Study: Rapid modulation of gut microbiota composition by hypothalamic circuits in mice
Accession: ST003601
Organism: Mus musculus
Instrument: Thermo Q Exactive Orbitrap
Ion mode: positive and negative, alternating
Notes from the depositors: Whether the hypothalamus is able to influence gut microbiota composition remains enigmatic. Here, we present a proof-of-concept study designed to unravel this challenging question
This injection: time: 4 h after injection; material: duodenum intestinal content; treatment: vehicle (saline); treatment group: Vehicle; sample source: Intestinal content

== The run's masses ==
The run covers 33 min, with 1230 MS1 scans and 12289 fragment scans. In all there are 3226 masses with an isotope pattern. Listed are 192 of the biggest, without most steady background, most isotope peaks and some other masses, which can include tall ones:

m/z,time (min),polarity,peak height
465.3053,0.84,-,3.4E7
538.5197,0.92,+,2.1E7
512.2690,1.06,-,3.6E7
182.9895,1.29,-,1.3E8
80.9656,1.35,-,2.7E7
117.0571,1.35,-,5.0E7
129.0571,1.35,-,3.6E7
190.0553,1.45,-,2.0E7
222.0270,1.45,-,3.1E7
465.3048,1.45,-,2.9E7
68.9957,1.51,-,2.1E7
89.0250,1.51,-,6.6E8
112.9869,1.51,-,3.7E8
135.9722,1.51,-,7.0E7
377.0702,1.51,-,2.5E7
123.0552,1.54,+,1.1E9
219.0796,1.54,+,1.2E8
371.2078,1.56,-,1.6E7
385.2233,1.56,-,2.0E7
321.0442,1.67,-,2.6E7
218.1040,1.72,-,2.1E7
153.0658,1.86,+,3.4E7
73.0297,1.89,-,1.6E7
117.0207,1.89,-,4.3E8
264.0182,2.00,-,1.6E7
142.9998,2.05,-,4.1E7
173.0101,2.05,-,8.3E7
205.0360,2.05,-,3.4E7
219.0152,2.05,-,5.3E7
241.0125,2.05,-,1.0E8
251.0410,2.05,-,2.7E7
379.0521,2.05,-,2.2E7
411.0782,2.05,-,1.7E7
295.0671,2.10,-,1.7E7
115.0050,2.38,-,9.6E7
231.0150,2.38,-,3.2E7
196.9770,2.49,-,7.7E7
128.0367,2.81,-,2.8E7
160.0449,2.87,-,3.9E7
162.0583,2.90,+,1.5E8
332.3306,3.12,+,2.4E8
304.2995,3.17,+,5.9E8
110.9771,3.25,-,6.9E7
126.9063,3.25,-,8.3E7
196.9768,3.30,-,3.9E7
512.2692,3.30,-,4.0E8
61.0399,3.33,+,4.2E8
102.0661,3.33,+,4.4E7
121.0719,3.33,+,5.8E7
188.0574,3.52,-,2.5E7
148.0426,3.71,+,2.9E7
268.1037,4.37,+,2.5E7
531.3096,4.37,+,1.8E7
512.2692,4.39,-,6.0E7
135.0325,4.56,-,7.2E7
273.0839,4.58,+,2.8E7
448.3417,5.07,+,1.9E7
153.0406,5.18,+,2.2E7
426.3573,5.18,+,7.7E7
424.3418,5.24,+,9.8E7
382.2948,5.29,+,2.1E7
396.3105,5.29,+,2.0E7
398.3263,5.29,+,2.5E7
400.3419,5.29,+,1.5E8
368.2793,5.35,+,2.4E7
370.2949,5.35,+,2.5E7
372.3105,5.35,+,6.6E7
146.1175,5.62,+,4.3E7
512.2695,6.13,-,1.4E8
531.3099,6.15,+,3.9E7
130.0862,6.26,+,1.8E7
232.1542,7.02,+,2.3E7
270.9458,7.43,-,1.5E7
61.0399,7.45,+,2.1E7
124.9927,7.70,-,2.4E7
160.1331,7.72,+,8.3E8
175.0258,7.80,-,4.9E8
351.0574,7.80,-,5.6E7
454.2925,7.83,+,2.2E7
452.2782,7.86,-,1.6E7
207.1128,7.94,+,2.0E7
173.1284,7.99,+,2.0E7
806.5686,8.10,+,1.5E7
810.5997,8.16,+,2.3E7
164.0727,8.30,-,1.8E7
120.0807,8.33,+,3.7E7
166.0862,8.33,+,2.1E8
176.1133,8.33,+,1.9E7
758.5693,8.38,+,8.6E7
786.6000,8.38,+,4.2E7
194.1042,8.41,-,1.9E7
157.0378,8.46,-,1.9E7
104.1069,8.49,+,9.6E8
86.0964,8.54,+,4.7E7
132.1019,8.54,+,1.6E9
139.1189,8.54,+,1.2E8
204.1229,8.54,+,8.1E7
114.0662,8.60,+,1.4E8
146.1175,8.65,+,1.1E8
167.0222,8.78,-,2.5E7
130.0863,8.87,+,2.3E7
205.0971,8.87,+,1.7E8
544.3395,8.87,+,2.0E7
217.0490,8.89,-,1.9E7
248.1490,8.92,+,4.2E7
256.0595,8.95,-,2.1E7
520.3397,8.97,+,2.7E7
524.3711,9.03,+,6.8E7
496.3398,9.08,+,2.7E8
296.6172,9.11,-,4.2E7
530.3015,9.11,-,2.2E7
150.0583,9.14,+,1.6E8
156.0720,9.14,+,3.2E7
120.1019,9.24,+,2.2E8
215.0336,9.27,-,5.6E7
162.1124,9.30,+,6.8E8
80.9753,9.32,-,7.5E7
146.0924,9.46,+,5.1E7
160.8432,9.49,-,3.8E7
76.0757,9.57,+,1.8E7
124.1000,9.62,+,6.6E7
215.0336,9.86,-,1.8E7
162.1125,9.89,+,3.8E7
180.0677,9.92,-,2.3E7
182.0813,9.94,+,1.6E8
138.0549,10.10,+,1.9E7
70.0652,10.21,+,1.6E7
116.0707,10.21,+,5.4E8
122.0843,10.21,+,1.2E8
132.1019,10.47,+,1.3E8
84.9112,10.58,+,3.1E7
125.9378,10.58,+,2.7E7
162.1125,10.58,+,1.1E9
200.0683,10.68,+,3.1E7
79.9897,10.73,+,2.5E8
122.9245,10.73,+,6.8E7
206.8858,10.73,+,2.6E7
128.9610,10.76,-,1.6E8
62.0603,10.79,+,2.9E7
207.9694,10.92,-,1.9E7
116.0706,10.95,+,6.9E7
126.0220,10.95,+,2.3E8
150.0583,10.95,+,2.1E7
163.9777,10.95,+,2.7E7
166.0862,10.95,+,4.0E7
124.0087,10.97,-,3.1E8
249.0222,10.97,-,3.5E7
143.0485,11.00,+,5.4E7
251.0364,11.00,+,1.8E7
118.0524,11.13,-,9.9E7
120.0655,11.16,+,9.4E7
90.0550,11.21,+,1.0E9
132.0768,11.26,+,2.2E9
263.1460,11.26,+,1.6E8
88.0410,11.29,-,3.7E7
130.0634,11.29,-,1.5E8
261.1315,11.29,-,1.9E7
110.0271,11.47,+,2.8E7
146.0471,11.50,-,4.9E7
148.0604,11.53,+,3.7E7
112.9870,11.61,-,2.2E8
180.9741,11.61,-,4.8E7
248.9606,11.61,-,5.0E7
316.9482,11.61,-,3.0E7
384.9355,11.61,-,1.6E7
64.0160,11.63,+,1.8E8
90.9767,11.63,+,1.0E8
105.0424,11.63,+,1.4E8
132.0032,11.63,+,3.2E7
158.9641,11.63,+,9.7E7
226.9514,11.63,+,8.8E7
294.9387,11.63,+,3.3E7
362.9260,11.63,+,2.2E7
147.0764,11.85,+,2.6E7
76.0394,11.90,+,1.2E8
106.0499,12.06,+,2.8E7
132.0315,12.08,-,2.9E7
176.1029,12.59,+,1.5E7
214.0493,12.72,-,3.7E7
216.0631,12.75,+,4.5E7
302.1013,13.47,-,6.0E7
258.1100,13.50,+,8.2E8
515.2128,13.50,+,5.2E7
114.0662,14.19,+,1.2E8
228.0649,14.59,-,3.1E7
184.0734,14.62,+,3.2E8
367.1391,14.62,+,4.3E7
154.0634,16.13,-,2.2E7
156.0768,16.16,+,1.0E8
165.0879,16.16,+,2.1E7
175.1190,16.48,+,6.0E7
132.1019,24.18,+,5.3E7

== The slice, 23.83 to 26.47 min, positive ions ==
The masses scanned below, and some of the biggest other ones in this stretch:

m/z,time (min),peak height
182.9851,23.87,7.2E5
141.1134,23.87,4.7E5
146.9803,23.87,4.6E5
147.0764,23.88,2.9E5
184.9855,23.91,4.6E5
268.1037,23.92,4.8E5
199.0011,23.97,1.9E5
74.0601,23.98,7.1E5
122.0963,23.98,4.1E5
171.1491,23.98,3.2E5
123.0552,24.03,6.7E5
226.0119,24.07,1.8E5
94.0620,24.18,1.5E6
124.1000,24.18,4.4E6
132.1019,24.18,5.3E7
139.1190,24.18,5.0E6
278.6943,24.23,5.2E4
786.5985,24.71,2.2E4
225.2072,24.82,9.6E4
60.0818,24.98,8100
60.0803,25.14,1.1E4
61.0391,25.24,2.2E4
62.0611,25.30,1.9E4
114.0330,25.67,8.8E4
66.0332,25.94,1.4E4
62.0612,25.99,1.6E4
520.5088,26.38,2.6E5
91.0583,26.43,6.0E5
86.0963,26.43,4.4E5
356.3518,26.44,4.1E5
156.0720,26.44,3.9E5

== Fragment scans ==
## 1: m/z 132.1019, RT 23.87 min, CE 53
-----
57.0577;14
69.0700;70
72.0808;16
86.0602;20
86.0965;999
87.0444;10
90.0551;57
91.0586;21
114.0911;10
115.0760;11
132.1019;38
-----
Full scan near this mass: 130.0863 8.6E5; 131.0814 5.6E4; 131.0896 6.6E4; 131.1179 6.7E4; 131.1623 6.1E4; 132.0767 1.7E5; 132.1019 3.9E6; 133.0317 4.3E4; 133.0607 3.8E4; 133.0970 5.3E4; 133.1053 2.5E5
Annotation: Tentatively Isoleucine, CCC(C)C(N)C(=O)O or a related isomer (C6H13NO2, [M+H]+). Likely class: Carboxylic acids and derivatives.
Assigned peaks: 132.1019: C6H14NO2+ precursor; 90.0551: C3H8NO2+; 86.0965: C5H12N+; 69.0700: C5H9+
Ranked candidates for C6H13NO2 [M+H]+: Isoleucine, CCC(C)C(N)C(=O)O: 0.34; Leucine, CC(C)CC(N)C(=O)O: 0.09; Norleucine, CCCCC(N)C(=O)O: 0.03; something else: 0.54

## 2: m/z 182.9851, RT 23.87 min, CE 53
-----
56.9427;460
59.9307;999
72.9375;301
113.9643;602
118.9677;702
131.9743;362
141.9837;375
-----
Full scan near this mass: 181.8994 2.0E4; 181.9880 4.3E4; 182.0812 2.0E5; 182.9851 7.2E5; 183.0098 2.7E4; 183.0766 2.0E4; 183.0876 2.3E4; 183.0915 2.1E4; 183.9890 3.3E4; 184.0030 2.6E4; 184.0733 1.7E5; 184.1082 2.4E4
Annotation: Reads as inorganic or metal-containing ion.

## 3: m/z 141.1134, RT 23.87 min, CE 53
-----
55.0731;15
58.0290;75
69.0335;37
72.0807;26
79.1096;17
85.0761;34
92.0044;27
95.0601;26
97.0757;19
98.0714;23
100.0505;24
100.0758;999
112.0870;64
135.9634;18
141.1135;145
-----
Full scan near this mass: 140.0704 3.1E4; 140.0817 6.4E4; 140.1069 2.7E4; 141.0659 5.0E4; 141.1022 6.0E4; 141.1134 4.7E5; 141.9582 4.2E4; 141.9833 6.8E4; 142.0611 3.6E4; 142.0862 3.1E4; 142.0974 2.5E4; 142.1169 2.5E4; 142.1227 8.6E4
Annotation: The ion is C6H13N4+.

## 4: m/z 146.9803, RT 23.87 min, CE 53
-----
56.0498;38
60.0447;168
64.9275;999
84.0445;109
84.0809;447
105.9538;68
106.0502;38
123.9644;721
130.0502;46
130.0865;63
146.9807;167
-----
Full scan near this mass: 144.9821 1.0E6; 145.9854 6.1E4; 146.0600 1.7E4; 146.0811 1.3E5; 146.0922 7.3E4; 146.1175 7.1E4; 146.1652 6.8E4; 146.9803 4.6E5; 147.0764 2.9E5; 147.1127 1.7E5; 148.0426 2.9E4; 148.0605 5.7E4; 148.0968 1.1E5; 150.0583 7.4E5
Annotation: Reads as inorganic or metal-containing ion. The spectrum may be mixed.

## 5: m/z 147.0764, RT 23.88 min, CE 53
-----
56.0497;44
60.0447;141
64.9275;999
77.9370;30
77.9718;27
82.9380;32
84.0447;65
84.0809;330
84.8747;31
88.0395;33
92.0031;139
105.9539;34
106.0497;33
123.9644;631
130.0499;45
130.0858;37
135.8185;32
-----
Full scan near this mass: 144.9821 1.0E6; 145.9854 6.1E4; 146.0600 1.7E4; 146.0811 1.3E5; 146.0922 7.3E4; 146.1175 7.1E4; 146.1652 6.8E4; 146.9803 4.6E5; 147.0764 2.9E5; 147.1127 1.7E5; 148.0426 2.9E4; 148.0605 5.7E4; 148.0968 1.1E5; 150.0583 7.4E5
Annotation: The ion is C5H11N2O3+. Much of the strong signal is not assigned to this ion. The spectrum may be mixed.

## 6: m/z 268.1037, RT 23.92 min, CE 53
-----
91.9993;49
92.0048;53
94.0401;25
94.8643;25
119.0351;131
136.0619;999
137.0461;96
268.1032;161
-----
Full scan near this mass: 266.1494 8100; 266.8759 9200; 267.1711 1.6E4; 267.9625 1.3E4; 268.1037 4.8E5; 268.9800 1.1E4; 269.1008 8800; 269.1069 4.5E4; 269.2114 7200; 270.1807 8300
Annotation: [M+H]+ of C10H13N5O4, probably Adenosine, Nc1ncnc2c1ncn2C1OC(CO)C(O)C1O. Likely class: Purine nucleosides.
Assigned peaks: 268.1032: C10H14N5O4+ precursor; 137.0461: C5H5N4O+; 136.0619: C5H6N5+ protonated adenine; 119.0351: C5H3N4+
Ranked candidates for C10H13N5O4 [M+H]+: Adenosine, Nc1ncnc2c1ncn2C1OC(CO)C(O)C1O: 0.84; something else: 0.16

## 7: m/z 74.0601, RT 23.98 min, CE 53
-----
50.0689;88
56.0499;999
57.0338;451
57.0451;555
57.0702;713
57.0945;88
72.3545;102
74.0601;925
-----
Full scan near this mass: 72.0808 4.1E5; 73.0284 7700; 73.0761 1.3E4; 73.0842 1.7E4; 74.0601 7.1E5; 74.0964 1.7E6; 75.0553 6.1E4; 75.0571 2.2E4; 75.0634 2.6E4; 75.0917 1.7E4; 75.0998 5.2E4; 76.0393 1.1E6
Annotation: C3H8NO+; most likely C3H7NO as [M+H]+. No structure assigned. A better scan would help confirm this. The spectrum may be mixed.
Assigned peaks: 74.0601: C3H8NO+ precursor; 57.0338: C3H5O+; 56.0499: C3H6N+
Ranked candidates for C3H7NO [M+H]+: Dimethylformamide, CN(C)C=O: 0.23; N-Methylacetamide, CNC(C)=O: 0.06; Aminoacetone, CC(=O)CN: 0.06; Acetone oxime, CC(C)=NO: 0.05; Oxazolidine, C1COCN1: 0.04; something else: 0.56

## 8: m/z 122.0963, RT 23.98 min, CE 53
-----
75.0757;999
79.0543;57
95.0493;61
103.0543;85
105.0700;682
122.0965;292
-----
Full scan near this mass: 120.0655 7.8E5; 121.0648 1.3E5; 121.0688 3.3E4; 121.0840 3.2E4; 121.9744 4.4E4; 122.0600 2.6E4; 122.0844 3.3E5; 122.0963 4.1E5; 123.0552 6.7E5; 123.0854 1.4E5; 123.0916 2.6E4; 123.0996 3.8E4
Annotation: The ion is C8H12N+. The spectrum may be mixed.

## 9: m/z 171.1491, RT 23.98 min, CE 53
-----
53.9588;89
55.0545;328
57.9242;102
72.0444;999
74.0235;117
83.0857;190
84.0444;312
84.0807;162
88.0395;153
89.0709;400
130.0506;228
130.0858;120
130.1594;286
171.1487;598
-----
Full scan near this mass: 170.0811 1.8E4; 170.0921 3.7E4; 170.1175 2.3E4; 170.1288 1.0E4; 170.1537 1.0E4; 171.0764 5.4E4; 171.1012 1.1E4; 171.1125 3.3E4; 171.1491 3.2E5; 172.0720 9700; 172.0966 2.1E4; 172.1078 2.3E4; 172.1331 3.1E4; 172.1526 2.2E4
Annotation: Tentatively 3-Cyclohexyl-1,1-dimethylurea, CN(C)C(=O)NC1CCCCC1 (C9H18N2O, [M+H]+).
Assigned peaks: 171.1487: C9H19N2O+ precursor; 89.0709: C3H9N2O+; 84.0807: C5H10N+; 84.0444: C4H6NO+; 83.0857: C6H11+; 72.0444: C3H6NO+; 55.0545: C4H7+
Ranked candidates for C9H18N2O [M+H]+: 3-Cyclohexyl-1,1-dimethylurea, CN(C)C(=O)NC1CCCCC1: 0.61; N,N,4,4,6-pentamethyl-5,6-dihydro-1,3-oxazin-2-amine, CC1CC(C)(C)N=C(N(C)C)O1: 0.10; something else: 0.29

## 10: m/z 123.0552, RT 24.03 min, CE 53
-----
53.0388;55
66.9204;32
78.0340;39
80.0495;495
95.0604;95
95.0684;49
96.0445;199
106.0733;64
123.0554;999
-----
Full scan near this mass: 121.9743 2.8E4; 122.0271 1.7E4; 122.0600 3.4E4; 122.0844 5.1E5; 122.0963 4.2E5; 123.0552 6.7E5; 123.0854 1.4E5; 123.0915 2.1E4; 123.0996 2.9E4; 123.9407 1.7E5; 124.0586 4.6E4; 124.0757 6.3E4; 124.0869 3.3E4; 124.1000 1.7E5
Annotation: Tentatively Nicotinamide, NC(=O)c1cccnc1 (C6H6N2O, [M+H]+). Likely class: Pyridines and derivatives.
Assigned peaks: 123.0554: C6H7N2O+ precursor; 96.0445: C5H6NO+; 95.0604: C5H7N2+; 80.0495: C5H6N+; 78.0340: C5H4N+; 53.0388: C4H5+
Ranked candidates for C6H6N2O [M+H]+: Nicotinamide, NC(=O)c1cccnc1: 0.63; something else: 0.37

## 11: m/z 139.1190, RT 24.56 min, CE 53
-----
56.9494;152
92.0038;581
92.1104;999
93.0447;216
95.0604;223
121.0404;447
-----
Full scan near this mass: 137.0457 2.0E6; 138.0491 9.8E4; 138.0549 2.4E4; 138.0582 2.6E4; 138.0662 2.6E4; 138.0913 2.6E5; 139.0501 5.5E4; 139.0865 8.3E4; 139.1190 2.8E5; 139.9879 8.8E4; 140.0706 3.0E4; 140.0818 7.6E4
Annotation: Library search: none. Formula: undetermined.

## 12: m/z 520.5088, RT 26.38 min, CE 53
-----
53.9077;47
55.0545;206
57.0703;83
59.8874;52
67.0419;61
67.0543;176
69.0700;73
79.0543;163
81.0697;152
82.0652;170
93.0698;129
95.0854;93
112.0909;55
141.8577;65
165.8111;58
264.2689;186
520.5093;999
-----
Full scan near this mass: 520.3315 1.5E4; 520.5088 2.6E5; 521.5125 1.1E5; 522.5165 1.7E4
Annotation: Level 3: Cer 18:1;O2/16:0 | C34H67NO3 | [M+H-H2O]+.
Assigned peaks: 520.5093: C34H66NO2+ precursor; 264.2689: C18H34N+; 95.0854: C7H11+; 93.0698: C7H9+; 82.0652: C5H8N+; 81.0697: C6H9+; 79.0543: C6H7+; 69.0700: C5H9+; 67.0543: C5H7+; 57.0703: C4H9+; 55.0545: C4H7+

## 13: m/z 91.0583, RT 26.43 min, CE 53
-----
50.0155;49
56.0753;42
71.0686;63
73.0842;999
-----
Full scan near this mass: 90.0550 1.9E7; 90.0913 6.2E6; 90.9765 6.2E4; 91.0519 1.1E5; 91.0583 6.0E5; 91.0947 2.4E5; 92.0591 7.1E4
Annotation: The ion is C3H8NO2+. The selected precursor is its M+1 isotope peak.

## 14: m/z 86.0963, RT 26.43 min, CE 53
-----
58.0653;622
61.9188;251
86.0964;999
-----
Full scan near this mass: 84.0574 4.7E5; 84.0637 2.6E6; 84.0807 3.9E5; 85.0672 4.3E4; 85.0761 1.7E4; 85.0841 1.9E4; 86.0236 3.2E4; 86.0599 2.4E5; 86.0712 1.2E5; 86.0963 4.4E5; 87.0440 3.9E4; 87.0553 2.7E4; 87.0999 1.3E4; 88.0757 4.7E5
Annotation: The ion is C5H12N+. Another ion of the same compound would help confirm this.
Assigned peaks: 86.0964: C5H12N+ precursor; 58.0653: C3H8N+

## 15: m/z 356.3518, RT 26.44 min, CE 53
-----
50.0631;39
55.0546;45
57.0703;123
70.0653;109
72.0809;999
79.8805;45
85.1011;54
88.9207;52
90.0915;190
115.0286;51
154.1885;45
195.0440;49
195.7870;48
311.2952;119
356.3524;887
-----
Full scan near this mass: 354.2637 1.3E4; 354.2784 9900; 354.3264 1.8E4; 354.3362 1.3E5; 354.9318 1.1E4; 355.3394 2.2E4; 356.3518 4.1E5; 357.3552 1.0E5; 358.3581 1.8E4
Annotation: C22H46NO2+; most likely C22H45NO2 as [M+H]+. No structure assigned. Likely class: Fatty Acyls.
Assigned peaks: 356.3524: C22H46NO2+ precursor; 311.2952: C20H39O2+; 90.0915: C4H12NO+; 85.1011: C6H13+; 72.0809: C4H10N+; 70.0653: C4H8N+; 57.0703: C4H9+; 55.0546: C4H7+
Ranked candidates for C22H45NO2 [M+H]+: 2-(dimethylamino)ethyl octadecanoate, CCCCCCCCCCCCCCCCCC(=O)OCCN(C)C: 0.28; 1-(dimethylamino)ethyl octadecanoate, CCCCCCCCCCCCCCCCCC(=O)OC(C)N(C)C: 0.04; something else: 0.68

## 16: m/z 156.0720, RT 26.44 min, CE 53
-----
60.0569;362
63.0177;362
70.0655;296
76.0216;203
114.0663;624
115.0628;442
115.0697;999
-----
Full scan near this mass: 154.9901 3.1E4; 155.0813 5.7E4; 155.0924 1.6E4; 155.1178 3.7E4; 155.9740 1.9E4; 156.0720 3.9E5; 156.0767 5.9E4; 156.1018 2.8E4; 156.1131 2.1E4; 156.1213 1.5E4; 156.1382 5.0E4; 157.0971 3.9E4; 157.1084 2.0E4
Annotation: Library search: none. Formula: undetermined.

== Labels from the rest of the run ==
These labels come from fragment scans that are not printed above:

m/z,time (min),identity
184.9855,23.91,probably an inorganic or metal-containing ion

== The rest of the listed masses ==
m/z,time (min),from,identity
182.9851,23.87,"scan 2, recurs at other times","probably an inorganic or metal-containing ion (perhaps background, or a peak's tail)"
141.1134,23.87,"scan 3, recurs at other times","probably C6H13N4+ (perhaps background, or a peak's tail)"
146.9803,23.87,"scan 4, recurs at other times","probably an inorganic or metal-containing ion (perhaps background, or a peak's tail)"
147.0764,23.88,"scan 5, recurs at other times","probably C5H11N2O3+ (the spectrum may be mixed) (perhaps background, or a peak's tail)"
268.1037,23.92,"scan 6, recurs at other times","likely Adenosine, C10H13N5O4 [M+H]+ (perhaps background, or a peak's tail)"
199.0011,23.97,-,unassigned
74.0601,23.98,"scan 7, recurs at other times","probably C3H7NO [M+H]+ (the spectrum may be mixed) (perhaps background, or a peak's tail)"
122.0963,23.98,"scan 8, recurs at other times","probably C8H12N+ (the spectrum may be mixed) (perhaps background, or a peak's tail)"
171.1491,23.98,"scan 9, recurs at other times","tentatively 3-Cyclohexyl-1,1-dimethylurea, C9H18N2O [M+H]+ (perhaps background, or a peak's tail)"
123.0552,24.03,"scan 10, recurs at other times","tentatively Nicotinamide, C6H6N2O [M+H]+ (perhaps background, or a peak's tail)"
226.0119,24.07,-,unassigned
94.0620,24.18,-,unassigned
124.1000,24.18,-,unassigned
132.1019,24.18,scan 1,"tentatively Isoleucine or an isomer, C6H13NO2 [M+H]+"
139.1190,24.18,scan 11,unassigned
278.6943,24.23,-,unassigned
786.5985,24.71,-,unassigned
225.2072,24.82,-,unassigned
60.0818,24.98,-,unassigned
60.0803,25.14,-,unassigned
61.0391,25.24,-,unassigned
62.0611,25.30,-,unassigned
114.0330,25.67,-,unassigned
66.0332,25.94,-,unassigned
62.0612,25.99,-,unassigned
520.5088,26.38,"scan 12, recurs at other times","Cer 18:1;O2/16:0, C34H67NO3 [M+H-H2O]+ (perhaps background, or a peak's tail)"
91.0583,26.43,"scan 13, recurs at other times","perhaps an isotope peak of C3H8NO2+ (perhaps background, or a peak's tail)"
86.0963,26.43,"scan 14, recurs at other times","probably C5H12N+ (perhaps background, or a peak's tail)"
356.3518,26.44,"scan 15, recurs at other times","probably C22H45NO2 [M+H]+ (perhaps background, or a peak's tail)"
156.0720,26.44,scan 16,unassigned